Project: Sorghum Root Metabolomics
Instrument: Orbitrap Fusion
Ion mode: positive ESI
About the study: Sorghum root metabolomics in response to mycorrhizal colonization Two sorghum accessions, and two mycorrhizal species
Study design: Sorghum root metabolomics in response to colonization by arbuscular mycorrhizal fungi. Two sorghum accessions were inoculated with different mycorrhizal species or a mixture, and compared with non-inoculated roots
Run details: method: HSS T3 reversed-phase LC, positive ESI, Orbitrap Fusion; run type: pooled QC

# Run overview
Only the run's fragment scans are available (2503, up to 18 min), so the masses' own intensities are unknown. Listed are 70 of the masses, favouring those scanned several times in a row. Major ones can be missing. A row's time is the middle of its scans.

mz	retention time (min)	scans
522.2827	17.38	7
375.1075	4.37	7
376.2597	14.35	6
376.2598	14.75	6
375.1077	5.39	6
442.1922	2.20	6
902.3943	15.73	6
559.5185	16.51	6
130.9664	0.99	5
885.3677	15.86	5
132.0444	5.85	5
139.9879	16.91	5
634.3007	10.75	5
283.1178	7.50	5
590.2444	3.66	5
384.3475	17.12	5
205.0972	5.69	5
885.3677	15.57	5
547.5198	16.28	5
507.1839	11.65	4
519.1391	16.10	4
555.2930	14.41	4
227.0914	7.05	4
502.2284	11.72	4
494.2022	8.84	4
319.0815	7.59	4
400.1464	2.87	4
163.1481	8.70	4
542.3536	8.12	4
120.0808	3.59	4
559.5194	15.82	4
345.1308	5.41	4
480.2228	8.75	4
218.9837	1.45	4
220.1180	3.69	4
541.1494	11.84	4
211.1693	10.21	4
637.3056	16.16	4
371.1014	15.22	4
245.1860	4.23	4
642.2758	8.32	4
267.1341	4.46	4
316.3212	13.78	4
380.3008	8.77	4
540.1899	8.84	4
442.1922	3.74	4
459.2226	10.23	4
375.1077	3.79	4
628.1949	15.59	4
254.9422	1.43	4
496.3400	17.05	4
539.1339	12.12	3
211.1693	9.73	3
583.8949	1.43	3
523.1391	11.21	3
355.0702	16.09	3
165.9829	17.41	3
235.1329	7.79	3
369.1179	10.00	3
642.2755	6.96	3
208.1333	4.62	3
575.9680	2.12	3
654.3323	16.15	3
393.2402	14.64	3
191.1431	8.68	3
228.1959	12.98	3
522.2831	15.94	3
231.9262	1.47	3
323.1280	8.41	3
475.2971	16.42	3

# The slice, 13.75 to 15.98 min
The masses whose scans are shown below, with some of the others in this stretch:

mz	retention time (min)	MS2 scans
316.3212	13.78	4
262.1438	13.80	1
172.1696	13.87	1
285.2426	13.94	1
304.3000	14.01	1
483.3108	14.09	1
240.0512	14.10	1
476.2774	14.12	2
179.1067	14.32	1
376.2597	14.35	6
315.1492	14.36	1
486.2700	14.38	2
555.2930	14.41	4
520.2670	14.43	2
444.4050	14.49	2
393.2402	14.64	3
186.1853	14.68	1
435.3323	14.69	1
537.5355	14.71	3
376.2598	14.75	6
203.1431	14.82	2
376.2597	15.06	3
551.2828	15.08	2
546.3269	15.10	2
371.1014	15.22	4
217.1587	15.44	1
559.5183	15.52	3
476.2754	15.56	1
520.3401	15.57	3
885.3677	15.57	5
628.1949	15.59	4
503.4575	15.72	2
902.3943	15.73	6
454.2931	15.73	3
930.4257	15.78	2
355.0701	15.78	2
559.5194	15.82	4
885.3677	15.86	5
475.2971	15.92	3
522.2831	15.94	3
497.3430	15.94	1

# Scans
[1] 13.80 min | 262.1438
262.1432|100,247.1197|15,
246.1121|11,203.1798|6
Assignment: Ion formula C15H20NO3+; adduct and structure open.
Ranked candidates for C15H19NO3 [M+H]+:
- 6,7-dimethoxy-2-methyl-3-propan-2-yl-1H-quinolin-4-one, COc1cc2[nH]c(C)c(C(C)C)c(=O)c2cc1OC: 5%
- 2-tert-butyl-6,7-dimethoxy-1H-quinolin-4-one, COc1cc2[nH]c(C(C)(C)C)cc(=O)c2cc1OC: 5%
- 6,7-dimethoxy-2-(2-methylpropyl)-1H-quinolin-4-one, COc1cc2[nH]c(CC(C)C)cc(=O)c2cc1OC: 3%
- 6,7-dimethoxy-1-(oxolan-2-yl)-3,4-dihydroisoquinoline, COc1cc2c(cc1OC)C(C1CCCO1)=NCC2: 3%
- 6,7-dimethoxy-1-methyl-4-propan-2-yl-2H-isoquinolin-3-one, COc1cc2c(C)[nH]c(=O)c(C(C)C)c2cc1OC: 3%
- not listed: 81%
Annotated peaks:
- 262.1432 = C15H20NO3+ (precursor)
- 247.1197 = C14H17NO3+•
- 246.1121 = C14H16NO3+ loss of CH4

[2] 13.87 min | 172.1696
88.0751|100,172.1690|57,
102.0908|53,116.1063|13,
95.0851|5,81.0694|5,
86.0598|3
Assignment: Ion C10H22NO+, likely [M+H]+ of C10H21NO; structure open.
Ranked candidates for C10H21NO [M+H]+:
- Decanamide, CCCCCCCCCC(N)=O: 20%
- not listed: 80%
Annotated peaks:
- 172.1690 = C10H22NO+ (precursor)
- 116.1063 = C6H14NO+ loss of C4H8
- 102.0908 = C5H12NO+ loss of C5H10
- 95.0851 = C7H11+
- 88.0751 = C4H10NO+ loss of C6H12
- 81.0694 = C6H9+

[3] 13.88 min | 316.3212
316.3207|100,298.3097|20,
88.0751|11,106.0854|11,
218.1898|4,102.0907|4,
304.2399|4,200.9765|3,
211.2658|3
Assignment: Ion formula C19H42NO2+; adduct and structure open.
Annotated peaks:
- 316.3207 = C19H42NO2+ (precursor)
- 298.3097 = C19H40NO+ loss of H2O

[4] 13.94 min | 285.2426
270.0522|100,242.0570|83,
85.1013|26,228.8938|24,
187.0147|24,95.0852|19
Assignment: Fragments with one fitting formula: 95.0852 C7H11+, 85.1013 C6H13+. No confident formula. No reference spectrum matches.

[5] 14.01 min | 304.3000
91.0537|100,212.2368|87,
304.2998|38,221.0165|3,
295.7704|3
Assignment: Ion formula C21H38N+; adduct and structure open. Likely class: Benzene and substituted derivatives.
Annotated peaks:
- 304.2998 = C21H38N+ (precursor)
- 212.2368 = C14H30N+ loss of C7H8
- 91.0537 = C7H7+

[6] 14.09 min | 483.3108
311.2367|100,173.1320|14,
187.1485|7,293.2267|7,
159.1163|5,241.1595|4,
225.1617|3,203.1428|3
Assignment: Ion formula C30H43O5+; adduct and structure open.
Annotated peaks:
- 311.2367 = C22H31O+
- 173.1320 = C13H17+
- 159.1163 = C12H15+

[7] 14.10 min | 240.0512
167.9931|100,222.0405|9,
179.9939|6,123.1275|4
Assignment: Ion C11H14NOS2+, likely [M+H]+ of C11H13NOS2; structure open.
Annotated peaks:
- 222.0405 = C11H12NS2+ loss of H2O
- 179.9939 = C8H6NS2+ loss of C3H8O
- 167.9931 = C7H6NS2+ loss of C4H8O

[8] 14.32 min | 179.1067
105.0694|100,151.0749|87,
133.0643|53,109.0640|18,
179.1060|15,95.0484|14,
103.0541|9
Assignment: Ion formula C11H15O2+; adduct and structure open.
Annotated peaks:
- 179.1060 = C11H15O2+ (precursor)
- 151.0749 = C9H11O2+ loss of C2H4
- 133.0643 = C9H9O+ loss of C2H6O
- 109.0640 = C7H9O+ loss of C4H6O
- 105.0694 = C8H9+ loss of C3H6O2
- 103.0541 = C8H7+ loss of C3H8O2
- 95.0484 = C6H7O+ loss of C5H8O

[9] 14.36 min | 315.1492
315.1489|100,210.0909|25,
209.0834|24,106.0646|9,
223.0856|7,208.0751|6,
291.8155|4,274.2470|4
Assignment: Ion C21H19N2O+, likely [M+H]+ of C21H18N2O; structure open.
Annotated peaks:
- 315.1489 = C21H19N2O+ (precursor)
- 223.0856 = C14H11N2O+ loss of C7H8
- 210.0909 = C14H12NO+
- 209.0834 = C14H11NO+•
- 208.0751 = C14H10NO+
- 106.0646 = C7H8N+

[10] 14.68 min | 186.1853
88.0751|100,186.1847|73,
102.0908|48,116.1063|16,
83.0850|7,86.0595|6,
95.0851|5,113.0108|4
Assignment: Ion C11H24NO+, likely [M+H]+ of C11H23NO; structure open.
Ranked candidates for C11H23NO [M+H]+:
- undecanamide, CCCCCCCCCCC(N)=O: 49%
- not listed: 51%
Annotated peaks:
- 186.1847 = C11H24NO+ (precursor)
- 116.1063 = C6H14NO+ loss of C5H10
- 102.0908 = C5H12NO+ loss of C6H12
- 95.0851 = C7H11+
- 88.0751 = C4H10NO+ loss of C7H14
- 86.0595 = C4H8NO+
- 83.0850 = C6H11+

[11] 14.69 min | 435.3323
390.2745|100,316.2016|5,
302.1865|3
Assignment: Tentative formulas, best first: C24H43N4O3+, score 0.09. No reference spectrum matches.

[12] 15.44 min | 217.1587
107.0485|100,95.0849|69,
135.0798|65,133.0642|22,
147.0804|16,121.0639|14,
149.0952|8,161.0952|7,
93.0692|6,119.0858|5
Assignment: Ion formula C15H21O+; adduct and structure open.
Annotated peaks:
- 161.0952 = C11H13O+ loss of C4H8
- 149.0952 = C10H13O+ loss of C5H8
- 147.0804 = C10H11O+ loss of C5H10
- 135.0798 = C9H11O+ loss of C6H10
- 133.0642 = C9H9O+ loss of C6H12
- 121.0639 = C8H9O+ loss of C7H12
- 119.0858 = C9H11+ loss of C6H10O
- 107.0485 = C7H7O+
- 95.0849 = C7H11+
- 93.0692 = C7H9+

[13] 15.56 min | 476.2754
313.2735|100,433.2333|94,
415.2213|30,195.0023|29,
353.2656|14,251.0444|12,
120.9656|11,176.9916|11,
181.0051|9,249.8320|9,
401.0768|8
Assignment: C21H44NO7P, seen as [M+Na]+: LPE 16:0.
Annotated peaks:
- 415.2213 = C19H37NaO6P+ loss of C2H7NO
- 353.2656 = C19H38NaO4+
- 313.2735 = C19H37O3+
- 195.0023 = C3H9NaO6P+
- 176.9916 = C3H7NaO5P+

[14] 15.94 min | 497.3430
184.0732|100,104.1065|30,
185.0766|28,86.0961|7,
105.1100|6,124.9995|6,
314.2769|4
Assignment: Ion formula C24H51NO7P+; adduct and structure open. What was isolated is the M+1 isotope of that ion.

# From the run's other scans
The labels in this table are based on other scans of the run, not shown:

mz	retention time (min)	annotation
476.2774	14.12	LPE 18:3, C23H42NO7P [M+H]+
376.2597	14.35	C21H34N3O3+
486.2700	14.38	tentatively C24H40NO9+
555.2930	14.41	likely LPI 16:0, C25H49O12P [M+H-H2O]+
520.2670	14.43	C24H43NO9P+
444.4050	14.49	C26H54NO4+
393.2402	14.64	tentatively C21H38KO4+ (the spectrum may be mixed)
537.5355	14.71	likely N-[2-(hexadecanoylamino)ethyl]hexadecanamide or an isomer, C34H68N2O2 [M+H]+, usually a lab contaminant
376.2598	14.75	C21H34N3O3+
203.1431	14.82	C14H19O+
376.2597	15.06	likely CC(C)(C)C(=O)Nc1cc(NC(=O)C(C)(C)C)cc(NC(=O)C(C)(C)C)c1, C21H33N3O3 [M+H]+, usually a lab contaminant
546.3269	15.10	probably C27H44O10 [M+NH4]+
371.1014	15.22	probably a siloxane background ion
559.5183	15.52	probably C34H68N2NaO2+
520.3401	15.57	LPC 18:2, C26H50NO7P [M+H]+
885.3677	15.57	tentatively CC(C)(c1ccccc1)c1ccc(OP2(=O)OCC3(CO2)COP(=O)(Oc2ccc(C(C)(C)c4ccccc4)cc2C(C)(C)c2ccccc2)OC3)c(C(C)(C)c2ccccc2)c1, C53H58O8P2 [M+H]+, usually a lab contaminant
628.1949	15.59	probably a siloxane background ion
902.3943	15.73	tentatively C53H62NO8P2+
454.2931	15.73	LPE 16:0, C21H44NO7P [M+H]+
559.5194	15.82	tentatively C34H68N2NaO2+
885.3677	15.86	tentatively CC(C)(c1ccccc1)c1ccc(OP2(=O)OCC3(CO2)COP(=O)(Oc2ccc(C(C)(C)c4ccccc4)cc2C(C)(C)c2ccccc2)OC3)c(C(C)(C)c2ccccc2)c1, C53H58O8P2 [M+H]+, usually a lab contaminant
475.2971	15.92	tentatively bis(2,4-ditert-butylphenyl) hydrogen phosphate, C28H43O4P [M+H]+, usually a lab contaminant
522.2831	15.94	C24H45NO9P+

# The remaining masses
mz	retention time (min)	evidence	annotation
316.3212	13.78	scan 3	C19H42NO2+
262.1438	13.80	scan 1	C15H20NO3+
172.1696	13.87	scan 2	probably C10H21NO [M+H]+
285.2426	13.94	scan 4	no label
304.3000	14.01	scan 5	C21H38N+
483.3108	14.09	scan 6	C30H43O5+
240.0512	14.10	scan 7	probably C11H13NOS2 [M+H]+
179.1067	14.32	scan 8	C11H15O2+
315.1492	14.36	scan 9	probably C21H18N2O [M+H]+
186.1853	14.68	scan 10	probably C11H23NO [M+H]+
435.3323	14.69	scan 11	no label
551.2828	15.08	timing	probably [M+Na]+ of the molecule that gives 546.3269 (C27H44O10)
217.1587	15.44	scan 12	C15H21O+
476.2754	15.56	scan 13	putatively LPE 16:0, C21H44NO7P [M+Na]+
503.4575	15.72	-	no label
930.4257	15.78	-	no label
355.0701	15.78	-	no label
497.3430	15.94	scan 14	perhaps an isotope peak of C24H51NO7P+

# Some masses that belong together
- At 15.10 min, 2 masses probably come from one molecule, C27H44O10: 546.3269 [M+NH4]+ and 551.2828 [M+Na]+.